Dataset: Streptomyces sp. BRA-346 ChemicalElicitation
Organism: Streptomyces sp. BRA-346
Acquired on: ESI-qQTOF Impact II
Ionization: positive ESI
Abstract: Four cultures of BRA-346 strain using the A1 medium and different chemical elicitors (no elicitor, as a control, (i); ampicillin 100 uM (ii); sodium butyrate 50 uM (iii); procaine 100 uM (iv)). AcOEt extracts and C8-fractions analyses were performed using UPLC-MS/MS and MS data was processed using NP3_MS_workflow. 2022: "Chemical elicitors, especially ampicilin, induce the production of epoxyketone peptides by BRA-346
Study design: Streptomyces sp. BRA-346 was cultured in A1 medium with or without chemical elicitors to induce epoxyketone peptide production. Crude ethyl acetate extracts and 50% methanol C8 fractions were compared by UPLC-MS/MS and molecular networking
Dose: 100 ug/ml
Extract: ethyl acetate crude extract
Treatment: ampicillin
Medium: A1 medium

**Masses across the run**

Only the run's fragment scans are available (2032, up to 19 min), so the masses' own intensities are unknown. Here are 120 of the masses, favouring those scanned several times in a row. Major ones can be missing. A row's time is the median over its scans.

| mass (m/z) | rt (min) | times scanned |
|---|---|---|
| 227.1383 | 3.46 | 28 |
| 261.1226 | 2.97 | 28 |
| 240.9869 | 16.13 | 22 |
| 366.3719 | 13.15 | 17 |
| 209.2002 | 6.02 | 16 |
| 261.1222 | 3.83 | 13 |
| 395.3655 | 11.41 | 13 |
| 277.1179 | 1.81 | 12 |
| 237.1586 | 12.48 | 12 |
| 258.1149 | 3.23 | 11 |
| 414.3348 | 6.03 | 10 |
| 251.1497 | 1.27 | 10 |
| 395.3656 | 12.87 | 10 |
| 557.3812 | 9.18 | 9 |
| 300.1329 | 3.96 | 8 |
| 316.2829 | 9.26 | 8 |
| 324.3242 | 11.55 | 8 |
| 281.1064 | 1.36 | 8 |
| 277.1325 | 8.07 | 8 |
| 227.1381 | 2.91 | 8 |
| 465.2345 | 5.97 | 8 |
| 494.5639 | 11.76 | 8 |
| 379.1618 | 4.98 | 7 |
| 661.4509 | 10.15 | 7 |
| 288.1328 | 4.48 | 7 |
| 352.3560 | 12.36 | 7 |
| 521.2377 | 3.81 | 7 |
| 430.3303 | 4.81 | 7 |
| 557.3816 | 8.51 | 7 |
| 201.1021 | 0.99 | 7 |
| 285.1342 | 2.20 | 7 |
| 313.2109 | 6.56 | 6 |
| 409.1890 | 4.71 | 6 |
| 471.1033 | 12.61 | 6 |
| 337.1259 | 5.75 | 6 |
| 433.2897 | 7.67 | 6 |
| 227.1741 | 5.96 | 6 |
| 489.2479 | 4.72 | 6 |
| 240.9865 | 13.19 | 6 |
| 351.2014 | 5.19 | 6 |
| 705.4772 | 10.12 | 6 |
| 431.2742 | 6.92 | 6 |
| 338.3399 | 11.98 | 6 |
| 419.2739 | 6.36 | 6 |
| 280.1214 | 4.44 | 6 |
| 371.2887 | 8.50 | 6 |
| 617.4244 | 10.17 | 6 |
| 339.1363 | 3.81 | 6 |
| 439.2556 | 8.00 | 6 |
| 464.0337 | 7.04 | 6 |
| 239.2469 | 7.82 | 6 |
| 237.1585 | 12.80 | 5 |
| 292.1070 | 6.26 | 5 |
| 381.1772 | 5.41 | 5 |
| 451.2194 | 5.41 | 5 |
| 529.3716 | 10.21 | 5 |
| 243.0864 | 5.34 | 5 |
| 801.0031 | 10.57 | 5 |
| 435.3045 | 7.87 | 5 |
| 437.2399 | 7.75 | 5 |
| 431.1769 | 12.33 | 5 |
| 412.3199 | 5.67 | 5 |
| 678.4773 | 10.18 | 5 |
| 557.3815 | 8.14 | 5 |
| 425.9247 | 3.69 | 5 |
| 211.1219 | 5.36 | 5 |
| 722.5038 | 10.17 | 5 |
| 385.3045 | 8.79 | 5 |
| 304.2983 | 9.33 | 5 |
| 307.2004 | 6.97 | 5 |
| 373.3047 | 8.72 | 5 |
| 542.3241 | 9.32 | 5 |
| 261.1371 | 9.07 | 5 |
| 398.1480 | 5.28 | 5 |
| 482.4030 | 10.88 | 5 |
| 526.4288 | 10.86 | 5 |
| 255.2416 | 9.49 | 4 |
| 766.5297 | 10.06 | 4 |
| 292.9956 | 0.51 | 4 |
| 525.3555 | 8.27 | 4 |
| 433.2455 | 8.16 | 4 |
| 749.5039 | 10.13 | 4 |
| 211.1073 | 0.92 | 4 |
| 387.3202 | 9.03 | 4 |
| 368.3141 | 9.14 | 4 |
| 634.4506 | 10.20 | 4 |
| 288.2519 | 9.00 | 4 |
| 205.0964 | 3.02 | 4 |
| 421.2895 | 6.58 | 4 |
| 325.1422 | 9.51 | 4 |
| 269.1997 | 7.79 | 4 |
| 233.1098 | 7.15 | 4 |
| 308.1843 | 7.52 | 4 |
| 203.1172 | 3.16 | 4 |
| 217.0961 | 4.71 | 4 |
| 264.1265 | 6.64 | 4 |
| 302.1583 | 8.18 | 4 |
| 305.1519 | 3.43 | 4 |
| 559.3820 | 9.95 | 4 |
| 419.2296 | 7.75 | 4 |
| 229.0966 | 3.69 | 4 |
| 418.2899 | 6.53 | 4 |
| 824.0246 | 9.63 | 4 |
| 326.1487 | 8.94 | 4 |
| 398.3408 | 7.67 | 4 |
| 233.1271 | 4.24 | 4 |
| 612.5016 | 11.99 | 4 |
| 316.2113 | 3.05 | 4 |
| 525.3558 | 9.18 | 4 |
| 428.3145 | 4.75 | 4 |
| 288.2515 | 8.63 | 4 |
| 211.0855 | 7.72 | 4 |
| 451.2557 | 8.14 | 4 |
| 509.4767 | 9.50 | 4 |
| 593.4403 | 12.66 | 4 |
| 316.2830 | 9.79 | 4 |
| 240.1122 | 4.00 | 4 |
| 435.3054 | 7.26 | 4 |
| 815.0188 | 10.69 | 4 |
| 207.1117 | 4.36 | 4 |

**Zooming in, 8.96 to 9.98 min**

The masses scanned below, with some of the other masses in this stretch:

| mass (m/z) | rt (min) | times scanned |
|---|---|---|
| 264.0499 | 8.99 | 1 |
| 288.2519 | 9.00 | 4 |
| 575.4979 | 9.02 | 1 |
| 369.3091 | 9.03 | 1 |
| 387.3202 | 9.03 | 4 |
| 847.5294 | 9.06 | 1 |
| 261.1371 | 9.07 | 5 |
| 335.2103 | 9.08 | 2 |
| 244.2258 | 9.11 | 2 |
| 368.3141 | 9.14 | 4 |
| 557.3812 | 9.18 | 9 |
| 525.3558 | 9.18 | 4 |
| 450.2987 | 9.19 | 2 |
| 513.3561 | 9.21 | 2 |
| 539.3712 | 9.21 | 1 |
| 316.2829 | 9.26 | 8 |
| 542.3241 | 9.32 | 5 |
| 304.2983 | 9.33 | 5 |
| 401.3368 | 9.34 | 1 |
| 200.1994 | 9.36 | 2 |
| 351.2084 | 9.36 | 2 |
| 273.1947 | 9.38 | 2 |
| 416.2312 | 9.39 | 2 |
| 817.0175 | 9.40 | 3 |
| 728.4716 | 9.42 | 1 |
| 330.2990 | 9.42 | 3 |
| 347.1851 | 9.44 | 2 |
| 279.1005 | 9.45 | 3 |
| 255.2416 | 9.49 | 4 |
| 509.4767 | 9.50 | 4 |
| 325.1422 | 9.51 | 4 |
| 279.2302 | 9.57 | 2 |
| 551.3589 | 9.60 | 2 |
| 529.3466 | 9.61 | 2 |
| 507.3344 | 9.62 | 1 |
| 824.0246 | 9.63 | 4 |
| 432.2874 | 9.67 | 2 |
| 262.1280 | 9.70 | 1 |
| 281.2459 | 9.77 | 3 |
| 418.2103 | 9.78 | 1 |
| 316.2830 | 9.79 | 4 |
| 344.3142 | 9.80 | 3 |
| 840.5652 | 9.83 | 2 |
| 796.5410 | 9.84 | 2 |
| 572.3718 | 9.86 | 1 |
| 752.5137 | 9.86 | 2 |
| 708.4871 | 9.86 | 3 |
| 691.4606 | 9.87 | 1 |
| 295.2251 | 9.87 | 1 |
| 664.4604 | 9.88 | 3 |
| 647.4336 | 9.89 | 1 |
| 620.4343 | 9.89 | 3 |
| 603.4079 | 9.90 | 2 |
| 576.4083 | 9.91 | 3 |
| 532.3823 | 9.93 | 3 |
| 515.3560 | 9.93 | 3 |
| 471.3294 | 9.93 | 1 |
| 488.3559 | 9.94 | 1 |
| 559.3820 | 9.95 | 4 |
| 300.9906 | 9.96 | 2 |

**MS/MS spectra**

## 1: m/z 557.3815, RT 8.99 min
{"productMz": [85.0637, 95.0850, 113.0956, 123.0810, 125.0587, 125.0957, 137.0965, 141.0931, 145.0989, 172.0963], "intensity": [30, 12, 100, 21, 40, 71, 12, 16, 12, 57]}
Ion formula C34H53O6+; adduct and structure open.
Annotated peaks:
- m/z 125.0957 C8H13O+
- m/z 125.0587 C7H9O2+
- m/z 113.0956 C7H13O+
- m/z 95.0850 C7H11+
- m/z 85.0637 C5H9O+

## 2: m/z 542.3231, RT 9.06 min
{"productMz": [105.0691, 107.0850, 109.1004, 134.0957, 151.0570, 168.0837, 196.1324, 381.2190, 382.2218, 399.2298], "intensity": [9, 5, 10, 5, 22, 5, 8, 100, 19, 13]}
Fragments with one fitting formula: 134.0957 C9H12N+, 109.1004 C8H13+, 105.0691 C8H9+. Candidate ion formulas, none certain: C27H48N3O6S+ 0.18.

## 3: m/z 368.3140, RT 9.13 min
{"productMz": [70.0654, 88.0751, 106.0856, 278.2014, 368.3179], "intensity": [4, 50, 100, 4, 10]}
A weak lead: FA 18:2 amide of diethanolamine, C22H41NO3, [M+H]+.
Annotated peaks:
- m/z 368.3179 C22H42NO3+ (precursor)
- m/z 106.0856 C4H12NO2+
- m/z 88.0751 C4H10NO+

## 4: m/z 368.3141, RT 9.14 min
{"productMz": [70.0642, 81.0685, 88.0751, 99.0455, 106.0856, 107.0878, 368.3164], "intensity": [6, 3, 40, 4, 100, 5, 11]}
A weak lead: FA 18:2 amide of diethanolamine, C22H41NO3, [M+H]+.
Annotated peaks:
- m/z 368.3164 C22H42NO3+ (precursor)
- m/z 106.0856 C4H12NO2+
- m/z 88.0751 C4H10NO+
- m/z 70.0642 C4H8N+

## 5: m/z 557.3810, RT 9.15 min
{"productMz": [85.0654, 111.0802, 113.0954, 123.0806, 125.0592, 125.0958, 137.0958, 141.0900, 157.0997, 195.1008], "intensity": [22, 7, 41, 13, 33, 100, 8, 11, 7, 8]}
Ion formula C34H53O6+; adduct and structure open.
Annotated peaks:
- m/z 195.1008 C11H15O3+
- m/z 157.0997 C12H13+
- m/z 141.0900 C8H13O2+
- m/z 137.0958 C9H13O+
- m/z 125.0958 C8H13O+
- m/z 125.0592 C7H9O2+
- m/z 123.0806 C8H11O+
- m/z 113.0954 C7H13O+
- m/z 111.0802 C7H11O+

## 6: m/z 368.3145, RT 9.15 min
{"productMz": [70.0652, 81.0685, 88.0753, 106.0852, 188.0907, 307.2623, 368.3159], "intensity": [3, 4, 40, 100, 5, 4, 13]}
Likely the lipid FA 18:2 amide of diethanolamine (C22H41NO3, [M+H]+).
Annotated peaks:
- m/z 368.3159 C22H42NO3+ (precursor)
- m/z 106.0852 C4H12NO2+
- m/z 88.0753 C4H10NO+

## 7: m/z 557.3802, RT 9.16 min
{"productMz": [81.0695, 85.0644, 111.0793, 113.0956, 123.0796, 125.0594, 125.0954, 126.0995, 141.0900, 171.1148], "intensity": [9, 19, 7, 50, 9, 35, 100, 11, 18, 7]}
Ion formula C34H53O6+; adduct and structure open.
Annotated peaks:
- m/z 141.0900 C8H13O2+
- m/z 125.0954 C8H13O+
- m/z 125.0594 C7H9O2+
- m/z 123.0796 C8H11O+
- m/z 113.0956 C7H13O+
- m/z 111.0793 C7H11O+
- m/z 85.0644 C5H9O+
- m/z 81.0695 C6H9+

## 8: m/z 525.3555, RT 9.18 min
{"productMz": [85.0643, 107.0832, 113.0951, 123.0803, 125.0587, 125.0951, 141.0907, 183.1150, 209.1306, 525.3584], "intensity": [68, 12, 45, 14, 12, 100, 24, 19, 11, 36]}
Fragments with one fitting formula: 141.0907 C8H13O2+, 123.0803 C8H11O+, 85.0643 C5H9O+.

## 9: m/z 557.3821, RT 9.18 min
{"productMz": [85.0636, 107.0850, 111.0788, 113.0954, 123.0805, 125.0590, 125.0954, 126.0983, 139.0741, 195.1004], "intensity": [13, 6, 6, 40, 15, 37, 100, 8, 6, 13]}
Ion formula C34H53O6+; adduct and structure open.
Annotated peaks:
- m/z 195.1004 C11H15O3+
- m/z 139.0741 C8H11O2+
- m/z 125.0954 C8H13O+
- m/z 125.0590 C7H9O2+
- m/z 123.0805 C8H11O+
- m/z 113.0954 C7H13O+
- m/z 107.0850 C8H11+
- m/z 85.0636 C5H9O+

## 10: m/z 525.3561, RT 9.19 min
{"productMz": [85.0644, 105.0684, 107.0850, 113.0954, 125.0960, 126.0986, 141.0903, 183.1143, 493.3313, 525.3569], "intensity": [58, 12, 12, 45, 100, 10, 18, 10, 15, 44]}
Precursor loses CH4O to 493.3313. Fragments with one fitting formula: 141.0903 C8H13O2+, 125.0960 C8H13O+, 113.0954 C7H13O+, 107.0850 C8H11+, 85.0644 C5H9O+.

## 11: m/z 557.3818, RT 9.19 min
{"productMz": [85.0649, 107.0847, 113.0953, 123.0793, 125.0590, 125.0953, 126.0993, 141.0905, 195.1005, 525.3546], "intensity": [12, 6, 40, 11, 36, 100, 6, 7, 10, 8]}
Ion formula C34H53O6+; adduct and structure open.
Annotated peaks:
- m/z 525.3546 C33H49O5+
- m/z 195.1005 C11H15O3+
- m/z 141.0905 C8H13O2+
- m/z 125.0953 C8H13O+
- m/z 125.0590 C7H9O2+
- m/z 123.0793 C8H11O+
- m/z 113.0953 C7H13O+
- m/z 107.0847 C8H11+
- m/z 85.0649 C5H9O+

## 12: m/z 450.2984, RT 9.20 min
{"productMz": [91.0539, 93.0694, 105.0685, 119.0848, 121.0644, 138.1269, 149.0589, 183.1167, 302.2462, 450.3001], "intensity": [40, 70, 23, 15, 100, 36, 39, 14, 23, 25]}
Likely formula C29H39NO3 ([M+H]+, ion C29H40NO3+).
Annotated peaks:
- m/z 450.3001 C29H40NO3+ (precursor)
- m/z 302.2462 C20H32NO+
- m/z 183.1167 C14H15+
- m/z 149.0589 C9H9O2+
- m/z 138.1269 C9H16N+
- m/z 121.0644 C8H9O+
- m/z 119.0848 C9H11+
- m/z 105.0685 C8H9+
- m/z 93.0694 C7H9+
- m/z 91.0539 C7H7+
Structure candidates for C29H39NO3 [M+H]+, most likely first:
- heronamide C, CCCC=CC=CCC1CC=CC=C(C)C=CC=CC(O)C(O)C=C(C)C=CC=CC(=O)N1, p=39%
- CCCC=CC=CCC1C=CC=C(C)C=CC=CCC(O)C(O)C=C(C)C=CC=CC(=O)N1, p=9%
- none of these, p=52%

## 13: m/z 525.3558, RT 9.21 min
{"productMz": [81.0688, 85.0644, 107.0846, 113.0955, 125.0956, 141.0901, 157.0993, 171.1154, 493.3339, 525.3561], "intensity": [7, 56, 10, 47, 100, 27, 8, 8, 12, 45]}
Fragments with one fitting formula: 171.1154 C13H15+, 125.0956 C8H13O+, 113.0955 C7H13O+, 107.0846 C8H11+, 85.0644 C5H9O+, 81.0688 C6H9+.

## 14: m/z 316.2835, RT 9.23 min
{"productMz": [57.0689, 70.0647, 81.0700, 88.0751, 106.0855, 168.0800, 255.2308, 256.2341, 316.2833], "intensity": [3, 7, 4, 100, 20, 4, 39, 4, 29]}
Likely formula C18H37NO3 ([M+H]+, ion C18H38NO3+).
Annotated peaks:
- m/z 316.2833 C18H38NO3+ (precursor)
- m/z 255.2308 C16H31O2+
- m/z 106.0855 C4H12NO2+
- m/z 88.0751 C4H10NO+
- m/z 70.0647 C4H8N+

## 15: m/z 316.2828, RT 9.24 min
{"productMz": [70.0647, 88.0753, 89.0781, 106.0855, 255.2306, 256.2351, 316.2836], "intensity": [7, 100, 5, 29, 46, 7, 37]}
Likely formula C18H37NO3 ([M+H]+, ion C18H38NO3+).
Annotated peaks:
- m/z 316.2836 C18H38NO3+ (precursor)
- m/z 255.2306 C16H31O2+
- m/z 106.0855 C4H12NO2+
- m/z 88.0753 C4H10NO+
- m/z 70.0647 C4H8N+

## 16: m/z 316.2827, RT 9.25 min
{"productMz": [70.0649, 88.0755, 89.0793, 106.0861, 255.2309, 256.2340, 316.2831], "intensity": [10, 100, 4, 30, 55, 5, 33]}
Likely formula C18H37NO3 ([M+H]+, ion C18H38NO3+). Likely class: Fatty Acyls.
Annotated peaks:
- m/z 316.2831 C18H38NO3+ (precursor)
- m/z 255.2309 C16H31O2+
- m/z 106.0861 C4H12NO2+
- m/z 88.0755 C4H10NO+
- m/z 70.0649 C4H8N+

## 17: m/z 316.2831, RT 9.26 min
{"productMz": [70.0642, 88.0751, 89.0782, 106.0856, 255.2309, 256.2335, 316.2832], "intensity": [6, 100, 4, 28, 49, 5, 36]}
Likely formula C18H37NO3 ([M+H]+, ion C18H38NO3+).
Annotated peaks:
- m/z 316.2832 C18H38NO3+ (precursor)
- m/z 255.2309 C16H31O2+
- m/z 106.0856 C4H12NO2+
- m/z 88.0751 C4H10NO+
- m/z 70.0642 C4H8N+

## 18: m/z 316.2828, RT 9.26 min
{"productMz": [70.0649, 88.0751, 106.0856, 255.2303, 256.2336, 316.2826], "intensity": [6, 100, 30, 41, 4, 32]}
Likely formula C18H37NO3 ([M+H]+, ion C18H38NO3+).
Annotated peaks:
- m/z 316.2826 C18H38NO3+ (precursor)
- m/z 255.2303 C16H31O2+
- m/z 106.0856 C4H12NO2+
- m/z 88.0751 C4H10NO+
- m/z 70.0649 C4H8N+

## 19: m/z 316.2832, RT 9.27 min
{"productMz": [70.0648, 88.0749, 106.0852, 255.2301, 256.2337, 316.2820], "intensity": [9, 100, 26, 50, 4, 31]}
Likely formula C18H37NO3 ([M+H]+, ion C18H38NO3+). Likely class: Fatty Acyls.
Annotated peaks:
- m/z 316.2820 C18H38NO3+ (precursor)
- m/z 255.2301 C16H31O2+
- m/z 106.0852 C4H12NO2+
- m/z 88.0749 C4H10NO+
- m/z 70.0648 C4H8N+

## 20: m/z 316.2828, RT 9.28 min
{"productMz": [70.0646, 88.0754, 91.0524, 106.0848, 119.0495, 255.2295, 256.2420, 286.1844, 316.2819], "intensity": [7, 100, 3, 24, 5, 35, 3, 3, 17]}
Likely formula C18H37NO3 ([M+H]+, ion C18H38NO3+).
Annotated peaks:
- m/z 316.2819 C18H38NO3+ (precursor)
- m/z 255.2295 C16H31O2+
- m/z 106.0848 C4H12NO2+
- m/z 88.0754 C4H10NO+
- m/z 70.0646 C4H8N+

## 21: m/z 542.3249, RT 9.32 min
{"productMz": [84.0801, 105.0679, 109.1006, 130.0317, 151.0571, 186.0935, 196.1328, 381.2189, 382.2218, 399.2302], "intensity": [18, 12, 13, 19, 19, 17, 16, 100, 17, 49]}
Fragments with one fitting formula: 109.1006 C8H13+, 84.0801 C5H10N+. Often a marker: 84.0801 (lysine or pipecolate immonium); isomers are possible.

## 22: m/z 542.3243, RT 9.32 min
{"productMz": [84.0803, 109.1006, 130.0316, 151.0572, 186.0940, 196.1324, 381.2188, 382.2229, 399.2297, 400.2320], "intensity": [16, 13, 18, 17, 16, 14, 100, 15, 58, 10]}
Fragments with one fitting formula: 109.1006 C8H13+, 84.0803 C5H10N+. Often a marker: 84.0803 (lysine or pipecolate immonium); isomers are possible. Candidate ion formulas, none certain: C27H48N3O6S+ 0.15.

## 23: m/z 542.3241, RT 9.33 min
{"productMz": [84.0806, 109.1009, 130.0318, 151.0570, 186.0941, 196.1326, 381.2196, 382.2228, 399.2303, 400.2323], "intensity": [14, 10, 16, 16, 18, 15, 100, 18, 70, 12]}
Fragments with one fitting formula: 109.1009 C8H13+, 84.0806 C5H10N+.

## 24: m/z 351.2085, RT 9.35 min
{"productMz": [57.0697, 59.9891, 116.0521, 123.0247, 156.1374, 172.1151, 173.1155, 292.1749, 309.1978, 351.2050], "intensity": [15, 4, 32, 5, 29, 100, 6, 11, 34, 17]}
Likely formula C19H30N2O2S ([M+H]+, ion C19H31N2O2S+).
Annotated peaks:
- m/z 351.2050 C19H31N2O2S+ (precursor)
- m/z 309.1978 C17H29N2OS+
- m/z 172.1151 C9H18NS+
- m/z 156.1374 C9H18NO+
- m/z 116.0521 C5H10NS+
- m/z 59.9891 CH2NS+
- m/z 57.0697 C4H9+

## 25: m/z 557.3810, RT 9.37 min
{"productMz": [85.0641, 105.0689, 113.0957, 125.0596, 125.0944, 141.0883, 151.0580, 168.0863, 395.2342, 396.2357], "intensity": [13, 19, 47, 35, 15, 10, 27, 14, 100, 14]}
Ion formula probably C34H53O6+. Some main peaks are unassigned, so the spectrum may be mixed.

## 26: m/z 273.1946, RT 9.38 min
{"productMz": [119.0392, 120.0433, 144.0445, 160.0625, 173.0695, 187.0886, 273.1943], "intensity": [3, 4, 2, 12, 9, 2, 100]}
[M+H]+ of C17H24N2O, probably 2-nonyl-3H-quinazolin-4-one, CCCCCCCCCc1nc2ccccc2c(=O)[nH]1.
Annotated peaks:
- m/z 273.1943 C17H25N2O+ (precursor)
- m/z 173.0695 C10H9N2O+ from *CCc1nc2ccccc2c(=O)[nH]1
- m/z 160.0625 C9H8N2O+•
- m/z 144.0445 C9H6NO+
- m/z 120.0433 C7H6NO+
Structure candidates for C17H24N2O [M+H]+, most likely first:
- 2-nonyl-3H-quinazolin-4-one, CCCCCCCCCc1nc2ccccc2c(=O)[nH]1, p=71%
- none of these, p=29%

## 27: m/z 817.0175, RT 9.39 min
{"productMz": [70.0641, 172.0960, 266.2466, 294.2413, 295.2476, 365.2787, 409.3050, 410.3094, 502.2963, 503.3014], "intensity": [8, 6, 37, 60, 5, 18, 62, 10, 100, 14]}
Fragments with one fitting formula: 172.0960 C8H14NO3+, 70.0641 C4H8N+.

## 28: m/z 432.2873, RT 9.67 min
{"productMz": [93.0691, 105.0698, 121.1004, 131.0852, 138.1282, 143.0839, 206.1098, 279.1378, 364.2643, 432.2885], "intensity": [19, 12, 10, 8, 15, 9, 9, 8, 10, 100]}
Ion formula probably C29H38NO2+.
Annotated peaks:
- m/z 432.2885 C29H38NO2+ (precursor)
- m/z 279.1378 C19H19O2+
- m/z 143.0839 C11H11+
- m/z 131.0852 C10H11+
- m/z 121.1004 C9H13+
- m/z 105.0698 C8H9+
- m/z 93.0691 C7H9+

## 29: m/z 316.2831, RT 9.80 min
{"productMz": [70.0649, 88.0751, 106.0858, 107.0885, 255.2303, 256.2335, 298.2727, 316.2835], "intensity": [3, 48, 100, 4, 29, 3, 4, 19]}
Likely formula C18H37NO3 ([M+H]+, ion C18H38NO3+). Likely class: Fatty Acyls.
Annotated peaks:
- m/z 316.2835 C18H38NO3+ (precursor)
- m/z 255.2303 C16H31O2+
- m/z 106.0858 C4H12NO2+
- m/z 88.0751 C4H10NO+

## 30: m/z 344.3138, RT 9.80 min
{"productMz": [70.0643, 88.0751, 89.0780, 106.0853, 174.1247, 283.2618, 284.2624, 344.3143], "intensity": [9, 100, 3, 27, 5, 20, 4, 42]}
Tentatively N,N-bis(2-hydroxyethyl)hexadecanamide, CCCCCCCCCCCCCCCC(=O)N(CCO)CCO or a related isomer (C20H41NO3, [M+H]+).
Annotated peaks:
- m/z 344.3143 C20H42NO3+ (precursor)
- m/z 283.2618 C18H35O2+
- m/z 106.0853 C4H12NO2+
- m/z 88.0751 C4H10NO+
- m/z 70.0643 C4H8N+

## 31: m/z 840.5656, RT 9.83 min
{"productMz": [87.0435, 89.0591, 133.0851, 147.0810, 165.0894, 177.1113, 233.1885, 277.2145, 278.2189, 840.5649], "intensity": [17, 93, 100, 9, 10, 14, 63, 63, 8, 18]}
Likely formula C42H78O15 ([M+NH4]+, ion C42H82NO15+).
Annotated peaks:
- m/z 840.5649 C42H82NO15+ (precursor)
- m/z 277.2145 C18H29O2+
- m/z 233.1885 C16H25O+
- m/z 177.1113 C8H17O4+
- m/z 165.0894 C10H13O2+
- m/z 133.0851 C6H13O3+
- m/z 89.0591 C4H9O2+
- m/z 87.0435 C4H7O2+

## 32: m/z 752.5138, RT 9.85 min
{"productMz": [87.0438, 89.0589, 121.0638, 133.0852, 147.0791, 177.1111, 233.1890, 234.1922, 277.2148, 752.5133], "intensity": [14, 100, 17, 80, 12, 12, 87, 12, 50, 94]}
[M+NH4]+ of C38H70O13, probably CC(C)(C)CC(C)(C)c1ccc(OCCOCCOCCOCCOCCOCCOCCOCCOCCOCCOCCOCCO)cc1.
Annotated peaks:
- m/z 752.5133 C38H74NO13+ (precursor)
- m/z 277.2148 C18H29O2+ from *CCOCCOc1ccc(C(C)(C)CC(C)(C)C)cc1
- m/z 233.1890 C16H25O+ from *CCOc1ccc(C(C)(C)CC(C)(C)C)cc1
- m/z 177.1111 C8H17O4+ from *CCOCCOCCOCCO
- m/z 147.0791 C10H11O+
- m/z 133.0852 C6H13O3+ from *CCOCCOCCO
- m/z 121.0638 C8H9O+
- m/z 89.0589 C4H9O2+ from *CCOCCO
- m/z 87.0438 C4H7O2+
Structure candidates for C38H70O13 [M+NH4]+, most likely first:
- CC(C)(C)CC(C)(C)c1ccc(OCCOCCOCCOCCOCCOCCOCCOCCOCCOCCOCCOCCO)cc1, p=73%
- CCCCCCCCc1ccc(OCCOCCOCCOCCOCCOCCOCCOCCOCCOCCOCCOCCO)cc1, p=4%
- none of these, p=23%

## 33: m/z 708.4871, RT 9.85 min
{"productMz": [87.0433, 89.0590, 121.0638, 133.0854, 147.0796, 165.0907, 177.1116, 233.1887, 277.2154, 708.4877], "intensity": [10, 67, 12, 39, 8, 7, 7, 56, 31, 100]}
Tentatively Octoxynol-11, CC(C)(C)CC(C)(C)c1ccc(OCCOCCOCCOCCOCCOCCOCCOCCOCCOCCOCCO)cc1 (C36H66O12, [M+NH4]+).
Annotated peaks:
- m/z 708.4877 C36H70NO12+ (precursor)
- m/z 277.2154 C18H29O2+
- m/z 233.1887 C16H25O+
- m/z 177.1116 C8H17O4+
- m/z 165.0907 C10H13O2+
- m/z 147.0796 C10H11O+
- m/z 133.0854 C6H13O3+
- m/z 121.0638 C8H9O+
- m/z 89.0590 C4H9O2+
- m/z 87.0433 C4H7O2+
Structure candidates for C36H66O12 [M+NH4]+, most likely first:
- Octoxynol-11, CC(C)(C)CC(C)(C)c1ccc(OCCOCCOCCOCCOCCOCCOCCOCCOCCOCCOCCO)cc1, p=57%
- CCCCCCCCc1ccc(OCCOCCOCCOCCOCCOCCOCCOCCOCCOCCOCCO)cc1, p=8%
- none of these, p=35%

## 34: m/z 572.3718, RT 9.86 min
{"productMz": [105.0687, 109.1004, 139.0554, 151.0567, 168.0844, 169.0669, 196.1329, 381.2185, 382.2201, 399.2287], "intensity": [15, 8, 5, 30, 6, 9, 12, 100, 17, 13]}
Fragments with one fitting formula: 109.1004 C8H13+, 105.0687 C8H9+.

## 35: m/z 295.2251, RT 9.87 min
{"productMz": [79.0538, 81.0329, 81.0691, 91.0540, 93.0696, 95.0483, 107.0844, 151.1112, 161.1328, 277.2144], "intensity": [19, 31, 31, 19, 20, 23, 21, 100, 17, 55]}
A weak lead: FA 18:3;O, C18H30O3, [M+H]+.
Annotated peaks:
- m/z 277.2144 C18H29O2+
- m/z 151.1112 C10H15O+
- m/z 107.0844 C8H11+
- m/z 95.0483 C6H7O+
- m/z 93.0696 C7H9+
- m/z 91.0540 C7H7+
- m/z 81.0691 C6H9+
- m/z 81.0329 C5H5O+
- m/z 79.0538 C6H7+

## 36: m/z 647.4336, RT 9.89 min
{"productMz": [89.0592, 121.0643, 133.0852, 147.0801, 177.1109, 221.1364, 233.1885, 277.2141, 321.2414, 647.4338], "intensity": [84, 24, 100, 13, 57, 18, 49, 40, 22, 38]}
Likely formula C34H62O11 ([M+H]+, ion C34H63O11+).
Annotated peaks:
- m/z 647.4338 C34H63O11+ (precursor)
- m/z 321.2414 C20H33O3+
- m/z 277.2141 C18H29O2+
- m/z 233.1885 C16H25O+
- m/z 221.1364 C10H21O5+
- m/z 177.1109 C8H17O4+
- m/z 147.0801 C10H11O+
- m/z 133.0852 C6H13O3+
- m/z 121.0643 C8H9O+
- m/z 89.0592 C4H9O2+
Structure candidates for C34H62O11 [M+H]+, most likely first:
- Oxtoxynol-10, CC(C)(C)CC(C)(C)c1ccc(OCCOCCOCCOCCOCCOCCOCCOCCOCCOCCO)cc1, p=46%
- none of these, p=54%

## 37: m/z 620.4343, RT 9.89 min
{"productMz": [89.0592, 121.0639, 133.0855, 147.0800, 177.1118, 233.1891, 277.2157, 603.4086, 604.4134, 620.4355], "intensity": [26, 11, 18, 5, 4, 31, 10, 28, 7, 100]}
Tentatively Igepal CA, CC(C)(C)CC(C)(C)c1ccc(OCCOCCOCCOCCOCCOCCOCCOCCOCCO)cc1 (C32H58O10, [M+NH4]+).
Annotated peaks:
- m/z 620.4355 C32H62NO10+ (precursor)
- m/z 603.4086 C32H59O10+
- m/z 277.2157 C18H29O2+
- m/z 233.1891 C16H25O+
- m/z 177.1118 C8H17O4+
- m/z 147.0800 C10H11O+
- m/z 133.0855 C6H13O3+
- m/z 121.0639 C8H9O+
- m/z 89.0592 C4H9O2+
Structure candidates for C32H58O10 [M+NH4]+, most likely first:
- Igepal CA, CC(C)(C)CC(C)(C)c1ccc(OCCOCCOCCOCCOCCOCCOCCOCCOCCO)cc1, p=58%
- CCCCCCCCc1ccc(OCCOCCOCCOCCOCCOCCOCCOCCOCCO)cc1, p=13%
- none of these, p=29%

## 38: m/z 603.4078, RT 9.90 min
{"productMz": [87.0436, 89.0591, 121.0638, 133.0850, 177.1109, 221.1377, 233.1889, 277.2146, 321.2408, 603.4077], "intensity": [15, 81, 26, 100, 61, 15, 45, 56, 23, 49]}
Comes out with scan 37, and together they fit one molecule, C32H58O10, as [M+NH4]+ there and [M+H]+ here. Tentatively Igepal CA, CC(C)(C)CC(C)(C)c1ccc(OCCOCCOCCOCCOCCOCCOCCOCCOCCO)cc1 (C32H58O10, [M+H]+).
Annotated peaks:
- m/z 603.4077 C32H59O10+ (precursor)
- m/z 321.2408 C20H33O3+
- m/z 277.2146 C18H29O2+
- m/z 233.1889 C16H25O+
- m/z 221.1377 C10H21O5+
- m/z 177.1109 C8H17O4+
- m/z 133.0850 C6H13O3+
- m/z 121.0638 C8H9O+
- m/z 89.0591 C4H9O2+
- m/z 87.0436 C4H7O2+
Structure candidates for C32H58O10 [M+H]+, most likely first:
- Igepal CA, CC(C)(C)CC(C)(C)c1ccc(OCCOCCOCCOCCOCCOCCOCCOCCOCCO)cc1, p=56%
- none of these, p=44%

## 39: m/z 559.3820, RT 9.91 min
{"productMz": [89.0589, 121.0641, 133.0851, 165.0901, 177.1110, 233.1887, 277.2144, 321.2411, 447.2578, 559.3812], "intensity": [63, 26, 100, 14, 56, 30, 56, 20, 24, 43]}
Tentatively Anapoe-X-114, CC(C)(C)CC(C)(C)c1ccc(OCCOCCOCCOCCOCCOCCOCCOCCO)cc1 or a related isomer (C30H54O9, [M+H]+).
Annotated peaks:
- m/z 559.3812 C30H55O9+ (precursor)
- m/z 447.2578 C22H39O9+
- m/z 321.2411 C20H33O3+
- m/z 277.2144 C18H29O2+
- m/z 233.1887 C16H25O+
- m/z 177.1110 C8H17O4+
- m/z 165.0901 C10H13O2+
- m/z 133.0851 C6H13O3+
- m/z 121.0641 C8H9O+
- m/z 89.0589 C4H9O2+
Structure candidates for C30H54O9 [M+H]+, most likely first:
- Anapoe-X-114, CC(C)(C)CC(C)(C)c1ccc(OCCOCCOCCOCCOCCOCCOCCOCCO)cc1, p=41%
- none of these, p=59%

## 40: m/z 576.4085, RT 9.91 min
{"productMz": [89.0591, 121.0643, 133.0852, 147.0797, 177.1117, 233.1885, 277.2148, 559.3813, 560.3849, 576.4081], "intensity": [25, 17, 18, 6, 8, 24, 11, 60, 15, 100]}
Elutes with scan 39, and the two masses fit one molecule, C30H54O9, as [M+H]+ there and [M+NH4]+ here. [M+NH4]+ of C30H54O9, probably Anapoe-X-114, CC(C)(C)CC(C)(C)c1ccc(OCCOCCOCCOCCOCCOCCOCCOCCO)cc1.
Annotated peaks:
- m/z 576.4081 C30H58NO9+ (precursor)
- m/z 559.3813 C30H55O9+
- m/z 277.2148 C18H29O2+ from *CCOCCOc1ccc(C(C)(C)CC(C)(C)C)cc1
- m/z 233.1885 C16H25O+ from *CCOc1ccc(C(C)(C)CC(C)(C)C)cc1
- m/z 177.1117 C8H17O4+ from *CCOCCOCCOCCO
- m/z 147.0797 C10H11O+
- m/z 133.0852 C6H13O3+ from *CCOCCOCCO
- m/z 121.0643 C8H9O+
- m/z 89.0591 C4H9O2+ from *CCOCCO
Structure candidates for C30H54O9 [M+NH4]+, most likely first:
- Anapoe-X-114, CC(C)(C)CC(C)(C)c1ccc(OCCOCCOCCOCCOCCOCCOCCOCCO)cc1, p=74%
- CCCCCCCCc1ccc(OCCOCCOCCOCCOCCOCCOCCOCCO)cc1, p=4%
- none of these, p=22%

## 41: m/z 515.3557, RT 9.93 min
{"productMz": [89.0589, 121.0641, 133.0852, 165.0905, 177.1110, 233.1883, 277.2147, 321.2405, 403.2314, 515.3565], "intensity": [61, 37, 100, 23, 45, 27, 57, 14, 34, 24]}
[M+H]+ of C28H50O8, probably CC(C)(C)CC(C)(C)c1ccc(OCCOCCOCCOCCOCCOCCOCCO)cc1.
Annotated peaks:
- m/z 515.3565 C28H51O8+ (precursor)
- m/z 403.2314 C20H35O8+ from *c1ccc(OCCOCCOCCOCCOCCOCCOCCO)cc1
- m/z 321.2405 C20H33O3+ from *CCOCCOCCOc1ccc(C(C)(C)CC(C)(C)C)cc1
- m/z 277.2147 C18H29O2+ from *CCOCCOc1ccc(C(C)(C)CC(C)(C)C)cc1
- m/z 233.1883 C16H25O+ from *CCOc1ccc(C(C)(C)CC(C)(C)C)cc1
- m/z 165.0905 C10H13O2+
- m/z 121.0641 C8H9O+
Structure candidates for C28H50O8 [M+H]+, most likely first:
- CC(C)(C)CC(C)(C)c1ccc(OCCOCCOCCOCCOCCOCCOCCO)cc1, p=71%
- none of these, p=29%

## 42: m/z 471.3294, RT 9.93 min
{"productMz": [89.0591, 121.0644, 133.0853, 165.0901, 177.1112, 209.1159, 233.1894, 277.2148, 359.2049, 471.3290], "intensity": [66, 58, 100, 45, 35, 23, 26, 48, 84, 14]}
[M+H]+ of C26H46O7, probably CC(C)(C)CC(C)(C)c1ccc(OCCOCCOCCOCCOCCOCCO)cc1.
Annotated peaks:
- m/z 471.3290 C26H47O7+ (precursor)
- m/z 359.2049 C18H31O7+ from *c1ccc(OCCOCCOCCOCCOCCOCCO)cc1
- m/z 277.2148 C18H29O2+ from *CCOCCOc1ccc(C(C)(C)CC(C)(C)C)cc1
- m/z 233.1894 C16H25O+ from *CCOc1ccc(C(C)(C)CC(C)(C)C)cc1
- m/z 209.1159 C12H17O3+
- m/z 165.0901 C10H13O2+
- m/z 121.0644 C8H9O+
Structure candidates for C26H46O7 [M+H]+, most likely first:
- CC(C)(C)CC(C)(C)c1ccc(OCCOCCOCCOCCOCCOCCO)cc1, p=70%
- none of these, p=30%

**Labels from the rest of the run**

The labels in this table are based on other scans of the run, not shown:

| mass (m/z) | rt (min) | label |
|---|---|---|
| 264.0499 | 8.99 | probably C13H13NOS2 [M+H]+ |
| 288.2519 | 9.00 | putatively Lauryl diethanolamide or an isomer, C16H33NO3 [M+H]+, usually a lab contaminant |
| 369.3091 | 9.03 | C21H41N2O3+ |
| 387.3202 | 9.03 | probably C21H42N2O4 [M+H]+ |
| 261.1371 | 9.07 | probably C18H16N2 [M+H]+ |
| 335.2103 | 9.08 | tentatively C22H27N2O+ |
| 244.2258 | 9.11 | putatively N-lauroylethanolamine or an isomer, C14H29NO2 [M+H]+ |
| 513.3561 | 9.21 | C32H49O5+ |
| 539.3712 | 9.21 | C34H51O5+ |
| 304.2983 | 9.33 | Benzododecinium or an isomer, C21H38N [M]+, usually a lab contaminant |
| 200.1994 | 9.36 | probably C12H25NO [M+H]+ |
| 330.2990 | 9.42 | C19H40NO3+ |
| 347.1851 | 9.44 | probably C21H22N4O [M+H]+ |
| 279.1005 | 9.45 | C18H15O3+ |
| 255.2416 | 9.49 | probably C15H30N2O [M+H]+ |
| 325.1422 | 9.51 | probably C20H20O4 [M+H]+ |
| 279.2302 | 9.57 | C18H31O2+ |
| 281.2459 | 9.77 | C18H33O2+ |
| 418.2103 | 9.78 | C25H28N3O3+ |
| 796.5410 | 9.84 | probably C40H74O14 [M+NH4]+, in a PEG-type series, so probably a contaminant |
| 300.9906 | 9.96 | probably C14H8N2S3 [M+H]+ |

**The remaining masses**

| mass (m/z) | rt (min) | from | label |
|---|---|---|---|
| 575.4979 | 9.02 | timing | probably [2M+H]+ of the molecule that gives 288.2519 (putatively Lauryl diethanolamide or an isomer), usually a lab contaminant |
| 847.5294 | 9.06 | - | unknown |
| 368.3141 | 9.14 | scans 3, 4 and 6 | likely FA 18:2 amide of diethanolamine, C22H41NO3 [M+H]+, usually a lab contaminant |
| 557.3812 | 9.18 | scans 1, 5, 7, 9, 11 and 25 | C34H53O6+ |
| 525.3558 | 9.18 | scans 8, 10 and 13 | unknown |
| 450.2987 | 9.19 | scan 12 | probably C29H39NO3 [M+H]+ |
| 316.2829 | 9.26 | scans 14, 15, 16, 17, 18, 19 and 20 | probably C18H37NO3 [M+H]+ |
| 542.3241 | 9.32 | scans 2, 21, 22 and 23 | unknown |
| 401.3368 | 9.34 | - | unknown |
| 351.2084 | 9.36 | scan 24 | probably C19H30N2O2S [M+H]+ |
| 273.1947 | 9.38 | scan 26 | likely 2-nonyl-3H-quinazolin-4-one, C17H24N2O [M+H]+ |
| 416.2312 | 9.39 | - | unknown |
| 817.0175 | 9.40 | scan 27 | unknown |
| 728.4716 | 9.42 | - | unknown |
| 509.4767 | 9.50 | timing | probably [2M+H]+ of the molecule that gives 255.2416 (C15H30N2O) |
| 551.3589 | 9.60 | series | likely an ethoxylated polymer, one of a series with steps of C2H4O |
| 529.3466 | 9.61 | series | likely an ethoxylated polymer, one of a series with steps of C2H4O |
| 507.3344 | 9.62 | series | likely an ethoxylated polymer, one of a series with steps of C2H4O |
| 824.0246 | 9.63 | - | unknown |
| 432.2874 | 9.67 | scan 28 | tentatively C29H38NO2+ |
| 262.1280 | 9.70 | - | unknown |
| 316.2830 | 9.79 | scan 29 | probably C18H37NO3 [M+H]+ |
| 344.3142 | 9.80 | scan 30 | tentatively N,N-bis(2-hydroxyethyl)hexadecanamide or an isomer, C20H41NO3 [M+H]+, usually a lab contaminant |
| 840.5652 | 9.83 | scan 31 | probably C42H78O15 [M+NH4]+, in a PEG-type series, so probably a contaminant |
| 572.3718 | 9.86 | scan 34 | unknown |
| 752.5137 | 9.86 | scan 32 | likely CC(C)(C)CC(C)(C)c1ccc(OCCOCCOCCOCCOCCOCCOCCOCCOCCOCCOCCOCCO)cc1, C38H70O13 [M+NH4]+, usually a lab contaminant |
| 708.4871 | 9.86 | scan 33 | tentatively Octoxynol-11, C36H66O12 [M+NH4]+, usually a lab contaminant |
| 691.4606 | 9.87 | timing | probably [M+H]+ of the molecule that gives 708.4871 (tentatively Octoxynol-11), usually a lab contaminant |
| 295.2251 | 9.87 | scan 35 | tentatively FA 18:3;O, C18H30O3 [M+H]+ |
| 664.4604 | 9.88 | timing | probably [M+NH4]+ of the molecule that gives 647.4336 (C34H62O11), in a PEG-type series, so probably a contaminant |
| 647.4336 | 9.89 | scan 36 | probably C34H62O11 [M+H]+, in a PEG-type series, so probably a contaminant |
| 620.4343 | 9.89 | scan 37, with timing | probably [M+NH4]+ of the molecule that gives 603.4079 (tentatively Igepal CA), usually a lab contaminant |
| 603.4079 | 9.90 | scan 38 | tentatively Igepal CA, C32H58O10 [M+H]+, usually a lab contaminant |
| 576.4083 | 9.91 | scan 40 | likely Anapoe-X-114, C30H54O9 [M+NH4]+, usually a lab contaminant |
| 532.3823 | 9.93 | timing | probably [M+NH4]+ of the molecule that gives 515.3560 (C28H50O8), usually a lab contaminant |
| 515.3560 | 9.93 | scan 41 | likely CC(C)(C)CC(C)(C)c1ccc(OCCOCCOCCOCCOCCOCCOCCO)cc1, C28H50O8 [M+H]+, usually a lab contaminant |
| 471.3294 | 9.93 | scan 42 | likely CC(C)(C)CC(C)(C)c1ccc(OCCOCCOCCOCCOCCOCCO)cc1, C26H46O7 [M+H]+, usually a lab contaminant |
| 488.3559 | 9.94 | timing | probably [M+NH4]+ of the molecule that gives 471.3294 (C26H46O7), usually a lab contaminant |
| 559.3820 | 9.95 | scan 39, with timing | probably [M+H]+ of the molecule that gives 576.4083 (likely Anapoe-X-114), usually a lab contaminant |

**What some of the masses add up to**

- At 9.00 min, 2 masses probably come from one molecule, putatively Lauryl diethanolamide or an isomer (C16H33NO3), usually a lab contaminant: 288.2519 [M+H]+ and 575.4979 [2M+H]+.
- At 9.49 min, 2 masses probably come from one molecule, C15H30N2O: 255.2416 [M+H]+ and 509.4767 [2M+H]+.
- At 9.86 min, 2 masses probably come from one molecule, tentatively Octoxynol-11 (C36H66O12), usually a lab contaminant: 708.4871 [M+NH4]+ and 691.4606 [M+H]+.
- At 9.89 min, 2 masses probably come from one molecule, C34H62O11, in a PEG-type series, so probably a contaminant: 647.4336 [M+H]+ and 664.4604 [M+NH4]+.
- At 9.90 min, 2 masses probably come from one molecule, tentatively Igepal CA (C32H58O10), usually a lab contaminant: 603.4079 [M+H]+ and 620.4343 [M+NH4]+.
- At 9.91 min, 2 masses probably come from one molecule, likely Anapoe-X-114 (C30H54O9), usually a lab contaminant: 576.4083 [M+NH4]+ and 559.3820 [M+H]+.
- At 9.93 min, 2 masses probably come from one molecule, likely CC(C)(C)CC(C)(C)c1ccc(OCCOCCOCCOCCOCCOCCOCCO)cc1 (C28H50O8), usually a lab contaminant: 515.3560 [M+H]+ and 532.3823 [M+NH4]+.
- At 9.93 min, 2 masses probably come from one molecule, likely CC(C)(C)CC(C)(C)c1ccc(OCCOCCOCCOCCOCCOCCO)cc1 (C26H46O7), usually a lab contaminant: 471.3294 [M+H]+ and 488.3559 [M+NH4]+.